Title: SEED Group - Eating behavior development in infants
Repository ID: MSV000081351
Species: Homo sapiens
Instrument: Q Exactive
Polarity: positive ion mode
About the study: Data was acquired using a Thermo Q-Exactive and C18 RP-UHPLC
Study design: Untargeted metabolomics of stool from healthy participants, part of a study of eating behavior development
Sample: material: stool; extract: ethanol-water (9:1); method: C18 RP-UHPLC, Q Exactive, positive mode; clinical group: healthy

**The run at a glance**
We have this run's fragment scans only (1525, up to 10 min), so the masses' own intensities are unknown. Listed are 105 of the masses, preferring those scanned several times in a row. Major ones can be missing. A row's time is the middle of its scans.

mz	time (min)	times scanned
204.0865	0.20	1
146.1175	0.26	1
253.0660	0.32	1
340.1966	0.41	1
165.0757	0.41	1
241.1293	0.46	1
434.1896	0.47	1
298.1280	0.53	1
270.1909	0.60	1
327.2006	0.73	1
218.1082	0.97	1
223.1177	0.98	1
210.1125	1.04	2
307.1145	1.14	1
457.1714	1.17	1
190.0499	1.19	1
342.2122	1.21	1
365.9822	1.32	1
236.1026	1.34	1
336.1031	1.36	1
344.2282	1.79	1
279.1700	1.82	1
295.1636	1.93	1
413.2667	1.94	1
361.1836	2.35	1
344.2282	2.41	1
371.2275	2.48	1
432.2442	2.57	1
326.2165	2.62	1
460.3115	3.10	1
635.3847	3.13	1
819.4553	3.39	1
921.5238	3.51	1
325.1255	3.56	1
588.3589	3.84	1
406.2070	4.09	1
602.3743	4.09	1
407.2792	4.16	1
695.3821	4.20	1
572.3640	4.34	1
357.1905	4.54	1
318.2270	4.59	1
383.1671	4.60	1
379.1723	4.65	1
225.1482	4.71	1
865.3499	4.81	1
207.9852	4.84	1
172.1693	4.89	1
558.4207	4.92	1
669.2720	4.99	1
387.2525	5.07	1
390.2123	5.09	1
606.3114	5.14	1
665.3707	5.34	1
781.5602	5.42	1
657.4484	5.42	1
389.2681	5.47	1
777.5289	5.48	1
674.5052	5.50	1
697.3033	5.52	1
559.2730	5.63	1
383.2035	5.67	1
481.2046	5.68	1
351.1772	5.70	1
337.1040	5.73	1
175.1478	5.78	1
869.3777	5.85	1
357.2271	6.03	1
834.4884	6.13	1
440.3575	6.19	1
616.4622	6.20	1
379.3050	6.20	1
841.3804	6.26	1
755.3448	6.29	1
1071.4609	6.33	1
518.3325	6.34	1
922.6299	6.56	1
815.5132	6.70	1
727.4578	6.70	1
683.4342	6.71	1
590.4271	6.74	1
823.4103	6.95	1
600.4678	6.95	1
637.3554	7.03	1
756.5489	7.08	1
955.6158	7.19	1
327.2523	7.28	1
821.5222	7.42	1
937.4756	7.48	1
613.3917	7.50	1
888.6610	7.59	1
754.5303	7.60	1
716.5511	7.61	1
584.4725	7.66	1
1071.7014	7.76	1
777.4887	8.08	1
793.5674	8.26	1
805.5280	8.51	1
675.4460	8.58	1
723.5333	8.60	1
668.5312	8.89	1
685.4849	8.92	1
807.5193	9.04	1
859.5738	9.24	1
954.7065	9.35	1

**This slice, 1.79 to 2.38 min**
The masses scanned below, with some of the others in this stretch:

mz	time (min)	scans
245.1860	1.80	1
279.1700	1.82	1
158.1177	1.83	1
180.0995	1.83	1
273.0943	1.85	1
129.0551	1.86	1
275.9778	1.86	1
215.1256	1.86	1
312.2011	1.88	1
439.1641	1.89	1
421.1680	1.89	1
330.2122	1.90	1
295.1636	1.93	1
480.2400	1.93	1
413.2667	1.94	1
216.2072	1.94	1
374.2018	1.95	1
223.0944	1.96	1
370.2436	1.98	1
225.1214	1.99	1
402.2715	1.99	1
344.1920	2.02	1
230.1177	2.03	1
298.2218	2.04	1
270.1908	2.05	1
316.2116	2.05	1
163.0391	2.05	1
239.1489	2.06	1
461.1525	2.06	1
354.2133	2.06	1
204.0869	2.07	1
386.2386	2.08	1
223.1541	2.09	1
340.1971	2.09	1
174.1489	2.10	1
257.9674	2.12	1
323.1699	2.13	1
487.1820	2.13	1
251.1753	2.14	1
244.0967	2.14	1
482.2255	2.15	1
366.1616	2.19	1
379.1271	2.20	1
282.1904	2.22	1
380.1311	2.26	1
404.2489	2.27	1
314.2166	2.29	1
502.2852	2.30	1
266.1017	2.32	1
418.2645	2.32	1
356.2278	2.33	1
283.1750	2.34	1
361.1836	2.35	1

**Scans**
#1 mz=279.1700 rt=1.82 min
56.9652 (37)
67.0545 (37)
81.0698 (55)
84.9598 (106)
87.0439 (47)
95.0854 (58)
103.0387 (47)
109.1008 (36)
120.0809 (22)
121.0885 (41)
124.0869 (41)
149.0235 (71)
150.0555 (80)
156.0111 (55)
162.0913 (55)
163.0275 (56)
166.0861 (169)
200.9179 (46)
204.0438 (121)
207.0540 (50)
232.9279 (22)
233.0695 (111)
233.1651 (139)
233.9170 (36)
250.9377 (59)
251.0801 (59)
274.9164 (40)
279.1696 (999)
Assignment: Ion formula C15H23N2O3+; adduct and structure open. A better scan would help confirm this.

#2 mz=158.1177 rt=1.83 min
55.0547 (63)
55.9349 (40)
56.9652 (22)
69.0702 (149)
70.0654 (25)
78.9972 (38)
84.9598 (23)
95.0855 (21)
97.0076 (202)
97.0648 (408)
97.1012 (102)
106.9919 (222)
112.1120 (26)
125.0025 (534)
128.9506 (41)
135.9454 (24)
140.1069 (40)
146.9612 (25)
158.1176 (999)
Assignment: Ion formula C8H16NO2+; adduct and structure open. A better scan would help confirm this.

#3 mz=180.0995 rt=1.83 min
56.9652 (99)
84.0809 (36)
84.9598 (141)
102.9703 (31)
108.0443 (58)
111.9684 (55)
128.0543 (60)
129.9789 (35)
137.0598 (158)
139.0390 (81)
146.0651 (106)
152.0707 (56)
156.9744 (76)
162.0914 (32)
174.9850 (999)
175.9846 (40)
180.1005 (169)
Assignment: Best ion formula, uncertain: C8H15NNaO2+. This ion alone may not settle the call. Much of the strong signal is not assigned to this ion.

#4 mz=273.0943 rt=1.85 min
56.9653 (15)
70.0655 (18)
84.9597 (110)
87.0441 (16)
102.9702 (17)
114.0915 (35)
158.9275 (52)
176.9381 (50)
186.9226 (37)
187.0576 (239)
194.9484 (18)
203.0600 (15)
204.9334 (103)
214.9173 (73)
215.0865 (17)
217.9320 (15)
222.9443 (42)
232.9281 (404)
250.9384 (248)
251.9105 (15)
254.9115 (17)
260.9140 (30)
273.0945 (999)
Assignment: Reads as inorganic or metal-containing ion.

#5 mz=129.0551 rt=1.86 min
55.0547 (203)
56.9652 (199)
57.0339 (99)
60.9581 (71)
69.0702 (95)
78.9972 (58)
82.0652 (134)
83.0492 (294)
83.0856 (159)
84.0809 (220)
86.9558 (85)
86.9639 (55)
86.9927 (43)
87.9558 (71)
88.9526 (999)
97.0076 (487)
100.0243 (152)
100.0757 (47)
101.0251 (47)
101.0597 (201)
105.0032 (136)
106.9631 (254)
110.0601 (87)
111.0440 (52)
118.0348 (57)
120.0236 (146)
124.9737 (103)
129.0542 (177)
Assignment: Mass differences fit CO to 101.0597, CH2O2 to 83.0492, C2H2O3 to 55.0547. By mass alone: 83.0492 C5H7O+, 69.0702 C5H9+, 57.0339 C3H5O+, 55.0547 C4H7+. Formula: undetermined. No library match.

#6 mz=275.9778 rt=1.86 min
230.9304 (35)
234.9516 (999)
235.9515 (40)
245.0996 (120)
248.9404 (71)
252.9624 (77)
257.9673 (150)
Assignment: Reads as inorganic or metal-containing ion.

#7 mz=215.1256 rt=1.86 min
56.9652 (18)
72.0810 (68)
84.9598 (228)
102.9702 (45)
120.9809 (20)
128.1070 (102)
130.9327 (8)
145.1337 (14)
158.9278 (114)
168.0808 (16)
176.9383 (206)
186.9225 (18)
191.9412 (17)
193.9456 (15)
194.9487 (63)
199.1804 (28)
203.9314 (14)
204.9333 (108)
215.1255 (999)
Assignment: Reads as inorganic or metal-containing ion.

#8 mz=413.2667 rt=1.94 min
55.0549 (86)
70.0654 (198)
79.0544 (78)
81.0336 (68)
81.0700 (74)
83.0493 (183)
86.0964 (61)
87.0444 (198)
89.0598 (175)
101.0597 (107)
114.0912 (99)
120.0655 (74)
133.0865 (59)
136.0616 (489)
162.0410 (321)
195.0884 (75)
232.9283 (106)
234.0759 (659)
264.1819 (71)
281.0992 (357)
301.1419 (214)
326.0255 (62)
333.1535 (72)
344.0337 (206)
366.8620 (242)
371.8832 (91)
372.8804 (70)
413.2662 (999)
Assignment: By mass alone: 120.0655 C4H10NO3+, 101.0597 C5H9O2+, 89.0598 C4H9O2+, 87.0444 C4H7O2+, 86.0964 C5H12N+, 83.0493 C5H7O+, 81.0700 C6H9+, 81.0336 C5H5O+, 79.0544 C6H7+, 70.0654 C4H8N+, 55.0549 C4H7+. Possible markers: 89.0598 (polyethylene glycol unit), 70.0654 (proline immonium). Formula: undetermined. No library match.

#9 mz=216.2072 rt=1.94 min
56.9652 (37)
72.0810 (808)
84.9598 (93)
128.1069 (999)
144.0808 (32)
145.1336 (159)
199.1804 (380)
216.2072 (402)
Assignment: Ion C11H26N3O+, likely [M+H]+ of C11H25N3O; structure open. Likely class: Carboximidic acids and derivatives.
Ranked candidates for C11H25N3O [M+H]+: CCCC(=O)NCCCNCCCCN (in silico) 11%; N-[3-(4-aminobutylamino)propyl]-2-methylpropanamide, CC(C)C(=O)NCCCNCCCCN (in silico) 4%; something else 85%
Peak formulas, by exact mass: 72.0810: C4H10N+; 128.1069: C7H14NO+ (loss of C4H12N2); 145.1336: C7H17N2O+ (loss of C4H9N); 199.1804: C11H23N2O+ (loss of NH3); 216.2072: C11H26N3O+ (precursor)

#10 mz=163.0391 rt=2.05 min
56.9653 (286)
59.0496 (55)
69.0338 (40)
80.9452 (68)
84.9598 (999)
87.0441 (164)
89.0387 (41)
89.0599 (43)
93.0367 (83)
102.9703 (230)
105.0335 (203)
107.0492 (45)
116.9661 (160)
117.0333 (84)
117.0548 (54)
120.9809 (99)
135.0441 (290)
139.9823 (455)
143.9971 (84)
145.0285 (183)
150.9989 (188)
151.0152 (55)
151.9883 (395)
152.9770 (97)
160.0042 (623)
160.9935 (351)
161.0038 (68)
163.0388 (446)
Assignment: Best ion formula, uncertain: C9H7O3+. Much of the strong signal is not assigned to this ion.

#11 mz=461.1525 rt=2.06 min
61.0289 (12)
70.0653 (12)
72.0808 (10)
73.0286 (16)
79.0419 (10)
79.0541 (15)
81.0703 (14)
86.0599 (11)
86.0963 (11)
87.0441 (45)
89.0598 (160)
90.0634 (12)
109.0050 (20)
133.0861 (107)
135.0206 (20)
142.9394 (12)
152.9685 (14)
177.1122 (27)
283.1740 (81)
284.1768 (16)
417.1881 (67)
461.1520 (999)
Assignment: By mass alone: 89.0598 C4H9O2+, 87.0441 C4H7O2+, 86.0963 C5H12N+, 86.0599 C4H8NO+, 81.0703 C6H9+, 79.0541 C6H7+, 73.0286 C3H5O2+, 72.0808 C4H10N+, 70.0653 C4H8N+, 61.0289 C2H5O2+. Possible markers: 89.0598 (polyethylene glycol unit). Formula: undetermined. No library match.

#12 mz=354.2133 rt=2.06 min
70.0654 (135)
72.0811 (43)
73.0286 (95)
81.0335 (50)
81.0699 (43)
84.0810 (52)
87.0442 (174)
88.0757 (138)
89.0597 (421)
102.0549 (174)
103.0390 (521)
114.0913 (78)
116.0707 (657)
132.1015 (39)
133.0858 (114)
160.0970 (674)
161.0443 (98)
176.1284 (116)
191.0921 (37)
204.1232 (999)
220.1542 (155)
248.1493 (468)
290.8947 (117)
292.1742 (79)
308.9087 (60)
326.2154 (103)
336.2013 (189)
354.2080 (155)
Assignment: Ion C15H32NO8+, likely [M+H]+ of C15H31NO8; structure open.
Peak formulas, by exact mass: 70.0654: C4H8N+; 72.0811: C4H10N+; 73.0286: C3H5O2+; 81.0335: C5H5O+; 81.0699: C6H9+; 84.0810: C5H10N+; 87.0442: C4H7O2+; 88.0757: C4H10NO+; 89.0597: C4H9O2+; 102.0549: C4H8NO2+; 103.0390: C4H7O3+; 114.0913: C6H12NO+; 116.0707: C5H10NO2+; 160.0970: C7H14NO3+; 161.0443: C6H9O5+; 176.1284: C8H18NO3+; 204.1232: C9H18NO4+; 220.1542: C10H22NO4+; 248.1493: C11H22NO5+; 292.1742: C13H26NO6+ (loss of C2H6O2); 336.2013: C15H30NO7+ (loss of H2O); 354.2080: C15H32NO8+ (precursor)

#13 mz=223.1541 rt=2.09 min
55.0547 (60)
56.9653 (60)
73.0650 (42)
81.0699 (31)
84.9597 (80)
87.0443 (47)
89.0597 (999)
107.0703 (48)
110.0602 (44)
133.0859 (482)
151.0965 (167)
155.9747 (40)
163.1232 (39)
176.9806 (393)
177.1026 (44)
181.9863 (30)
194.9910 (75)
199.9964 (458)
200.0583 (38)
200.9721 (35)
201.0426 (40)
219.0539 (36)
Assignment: Ion C10H23O5+, likely [M+H]+ of C10H22O5; structure open. Likely class: Organooxygen compounds.
Peak formulas, by exact mass: 55.0547: C4H7+; 73.0650: C4H9O+; 87.0443: C4H7O2+; 89.0597: C4H9O2+; 107.0703: C4H11O3+; 151.0965: C6H15O4+ (loss of C4H8O)

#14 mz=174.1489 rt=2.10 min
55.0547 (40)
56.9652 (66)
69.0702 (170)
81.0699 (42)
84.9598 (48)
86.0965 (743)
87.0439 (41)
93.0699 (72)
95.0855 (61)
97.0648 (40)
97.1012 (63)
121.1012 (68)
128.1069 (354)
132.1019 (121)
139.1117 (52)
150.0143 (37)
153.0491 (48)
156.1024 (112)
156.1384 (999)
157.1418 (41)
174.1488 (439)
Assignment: Ion C9H20NO2+, likely [M+H]+ of C9H19NO2; structure open.
Peak formulas, by exact mass: 69.0702: C5H9+; 81.0699: C6H9+; 86.0965: C5H12N+ (loss of C4H8O2); 87.0439: C4H7O2+ (loss of C5H13N); 93.0699: C7H9+; 95.0855: C7H11+; 97.1012: C7H13+ (loss of C2H7NO2); 121.1012: C9H13+ (loss of 2 H2O + NH3); 128.1069: C7H14NO+ (loss of C2H6O); 132.1019: C6H14NO2+ (loss of C3H6); 139.1117: C9H15O+ (loss of H2O + NH3); 156.1384: C9H18NO+ (loss of H2O); 174.1488: C9H20NO2+ (precursor)

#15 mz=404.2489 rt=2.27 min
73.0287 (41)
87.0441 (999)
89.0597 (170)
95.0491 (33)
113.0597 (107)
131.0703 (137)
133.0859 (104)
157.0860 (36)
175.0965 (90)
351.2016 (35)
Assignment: Ion formula C16H38NO10+; adduct and structure open. This ion alone may not settle the call.
Peak formulas, by exact mass: 73.0287: C3H5O2+; 87.0441: C4H7O2+; 89.0597: C4H9O2+; 113.0597: C6H9O2+; 131.0703: C6H11O3+; 175.0965: C8H15O4+

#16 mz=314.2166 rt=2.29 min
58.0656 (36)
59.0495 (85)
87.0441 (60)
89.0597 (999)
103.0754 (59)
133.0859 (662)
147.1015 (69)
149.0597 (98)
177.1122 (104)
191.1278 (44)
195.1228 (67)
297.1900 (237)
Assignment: Ion C13H32NO7+, likely [M+NH4]+ of C13H28O7; structure open. Likely class: Organooxygen compounds.
Peak formulas, by exact mass: 59.0495: C3H7O+; 87.0441: C4H7O2+; 89.0597: C4H9O2+; 103.0754: C5H11O2+; 147.1015: C7H15O3+; 149.0597: C9H9O2+; 195.1228: C8H19O5+; 297.1900: C13H29O7+ (loss of NH3)

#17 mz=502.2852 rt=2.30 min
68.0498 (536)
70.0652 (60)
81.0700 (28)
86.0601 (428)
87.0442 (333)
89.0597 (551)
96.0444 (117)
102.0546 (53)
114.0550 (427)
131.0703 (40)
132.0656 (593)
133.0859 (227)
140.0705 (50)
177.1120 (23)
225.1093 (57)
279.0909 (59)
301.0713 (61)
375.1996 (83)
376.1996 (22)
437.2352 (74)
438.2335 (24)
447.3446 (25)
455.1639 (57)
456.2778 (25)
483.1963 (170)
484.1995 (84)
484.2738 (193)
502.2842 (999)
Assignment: Best ion formula, uncertain: C21H44NO12+.
Peak formulas, by exact mass: 68.0498: C4H6N+; 70.0652: C4H8N+; 81.0700: C6H9+; 86.0601: C4H8NO+; 87.0442: C4H7O2+; 89.0597: C4H9O2+; 96.0444: C5H6NO+; 102.0546: C4H8NO2+; 114.0550: C5H8NO2+; 131.0703: C6H11O3+; 132.0656: C5H10NO3+; 140.0705: C7H10NO2+; 375.1996: C18H31O8+; 438.2335: C19H36NO10+; 456.2778: C20H42NO10+ (loss of CH2O2); 484.2738: C21H42NO11+ (loss of H2O); 502.2842: C21H44NO12+ (precursor)

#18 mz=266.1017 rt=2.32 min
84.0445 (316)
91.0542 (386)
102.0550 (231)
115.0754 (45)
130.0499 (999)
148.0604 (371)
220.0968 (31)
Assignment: N-Phenylacetylglutamic acid, C13H15NO5, [M+H]+, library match (level 2). SMILES C(CCC(=O)O)(NC(=O)Cc1ccccc1)C(=O)O. (Organic acids and derivatives / Carboxylic acids and derivatives).
Peak formulas, by exact mass: 84.0445: C4H6NO+; 91.0542: C7H7+ benzyl/tropylium; 102.0550: C4H8NO2+; 130.0499: C5H8NO3+; 148.0604: C5H10NO4+ from *NC(CCC(=O)O)C(=O)O; 220.0968: C12H14NO3+ (loss of CH2O2)

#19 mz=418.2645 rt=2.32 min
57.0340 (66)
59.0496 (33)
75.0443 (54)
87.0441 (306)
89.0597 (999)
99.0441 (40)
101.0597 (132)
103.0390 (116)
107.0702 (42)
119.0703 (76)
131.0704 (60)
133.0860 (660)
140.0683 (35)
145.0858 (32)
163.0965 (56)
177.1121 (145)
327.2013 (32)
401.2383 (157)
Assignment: Ion C17H40NO10+, likely [M+NH4]+ of C17H36O10; structure open.
Peak formulas, by exact mass: 57.0340: C3H5O+; 75.0443: C3H7O2+; 87.0441: C4H7O2+; 89.0597: C4H9O2+; 101.0597: C5H9O2+; 103.0390: C4H7O3+; 107.0702: C4H11O3+; 119.0703: C5H11O3+; 131.0704: C6H11O3+; 163.0965: C7H15O4+; 177.1121: C8H17O4+; 401.2383: C17H37O10+ (loss of NH3)

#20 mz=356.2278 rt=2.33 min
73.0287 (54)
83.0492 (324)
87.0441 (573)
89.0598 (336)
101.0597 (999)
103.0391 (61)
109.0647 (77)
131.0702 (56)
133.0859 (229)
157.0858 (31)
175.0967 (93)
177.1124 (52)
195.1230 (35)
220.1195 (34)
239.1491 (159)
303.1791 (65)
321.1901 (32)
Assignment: Ion C15H34NO8+, likely [M+NH4]+ of C15H30O8; structure open.
Peak formulas, by exact mass: 73.0287: C3H5O2+; 83.0492: C5H7O+; 87.0441: C4H7O2+; 89.0598: C4H9O2+; 101.0597: C5H9O2+; 103.0391: C4H7O3+; 109.0647: C7H9O+; 131.0702: C6H11O3+; 175.0967: C8H15O4+; 177.1124: C8H17O4+; 239.1491: C10H23O6+; 303.1791: C15H27O6+ (loss of 2 H2O + NH3)

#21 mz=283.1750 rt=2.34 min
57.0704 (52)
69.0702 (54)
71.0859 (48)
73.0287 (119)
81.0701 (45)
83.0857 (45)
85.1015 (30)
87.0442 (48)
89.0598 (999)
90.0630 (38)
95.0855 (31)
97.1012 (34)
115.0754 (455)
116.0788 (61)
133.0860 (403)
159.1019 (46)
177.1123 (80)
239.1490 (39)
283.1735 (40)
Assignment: Ion formula C12H27O7+; adduct and structure open. Likely class: Organooxygen compounds.
Peak formulas, by exact mass: 57.0704: C4H9+; 69.0702: C5H9+; 71.0859: C5H11+; 73.0287: C3H5O2+; 81.0701: C6H9+; 83.0857: C6H11+; 87.0442: C4H7O2+; 89.0598: C4H9O2+; 115.0754: C6H11O2+; 177.1123: C8H17O4+; 283.1735: C12H27O7+ (precursor)

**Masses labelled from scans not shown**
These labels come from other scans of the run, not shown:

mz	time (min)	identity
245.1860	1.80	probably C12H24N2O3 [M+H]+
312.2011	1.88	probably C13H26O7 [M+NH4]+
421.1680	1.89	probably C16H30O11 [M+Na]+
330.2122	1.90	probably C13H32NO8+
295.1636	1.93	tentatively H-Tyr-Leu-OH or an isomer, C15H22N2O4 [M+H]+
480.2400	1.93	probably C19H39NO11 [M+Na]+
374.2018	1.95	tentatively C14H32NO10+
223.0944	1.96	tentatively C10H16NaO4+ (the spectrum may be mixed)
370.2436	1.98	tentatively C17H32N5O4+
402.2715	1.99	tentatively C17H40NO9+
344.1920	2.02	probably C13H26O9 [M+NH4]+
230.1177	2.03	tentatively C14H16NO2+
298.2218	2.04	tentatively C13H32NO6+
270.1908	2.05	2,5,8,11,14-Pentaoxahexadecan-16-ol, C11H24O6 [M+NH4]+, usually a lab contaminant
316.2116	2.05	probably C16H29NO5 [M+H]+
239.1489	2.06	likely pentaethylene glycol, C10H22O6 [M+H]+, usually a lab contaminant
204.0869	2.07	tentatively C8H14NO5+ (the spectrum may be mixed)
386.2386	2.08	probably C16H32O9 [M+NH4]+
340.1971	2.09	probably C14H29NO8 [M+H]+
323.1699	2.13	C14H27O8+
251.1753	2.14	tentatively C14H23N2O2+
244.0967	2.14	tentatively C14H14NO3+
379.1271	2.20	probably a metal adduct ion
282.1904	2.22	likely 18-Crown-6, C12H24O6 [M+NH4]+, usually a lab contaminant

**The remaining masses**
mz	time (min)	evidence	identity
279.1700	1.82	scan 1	probably C15H23N2O3+
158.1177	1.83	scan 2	probably C8H16NO2+
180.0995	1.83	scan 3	tentatively C8H15NNaO2+ (the spectrum may be mixed)
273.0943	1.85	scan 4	probably an inorganic or metal-containing ion
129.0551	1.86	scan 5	not assigned
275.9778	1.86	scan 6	probably an inorganic or metal-containing ion
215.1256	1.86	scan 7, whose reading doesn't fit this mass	not assigned
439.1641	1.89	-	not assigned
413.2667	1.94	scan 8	not assigned
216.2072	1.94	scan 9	probably C11H25N3O [M+H]+
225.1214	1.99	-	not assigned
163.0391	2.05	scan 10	tentatively C9H7O3+ (the spectrum may be mixed)
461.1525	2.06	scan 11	not assigned
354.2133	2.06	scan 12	probably C15H31NO8 [M+H]+
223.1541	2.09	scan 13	probably C10H22O5 [M+H]+
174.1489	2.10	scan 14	probably C9H19NO2 [M+H]+
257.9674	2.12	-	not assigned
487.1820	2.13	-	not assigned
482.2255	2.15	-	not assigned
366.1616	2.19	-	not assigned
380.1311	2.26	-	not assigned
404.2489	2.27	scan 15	probably C16H38NO10+, in a PEG-type series, so probably a contaminant
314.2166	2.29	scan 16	probably C13H28O7 [M+NH4]+
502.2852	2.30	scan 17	tentatively C21H44NO12+
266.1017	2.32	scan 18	putatively N-Phenylacetylglutamic acid, C13H15NO5 [M+H]+
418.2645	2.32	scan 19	probably C17H36O10 [M+NH4]+, in a PEG-type series, so probably a contaminant
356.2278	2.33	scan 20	probably C15H30O8 [M+NH4]+
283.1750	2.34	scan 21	C12H27O7+
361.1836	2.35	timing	probably [M+Na]+ of the molecule that gives 356.2278 (C15H30O8)

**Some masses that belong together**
- At 2.33 min, 2 masses probably come from one molecule, C15H30O8: 356.2278 [M+NH4]+ and 361.1836 [M+Na]+.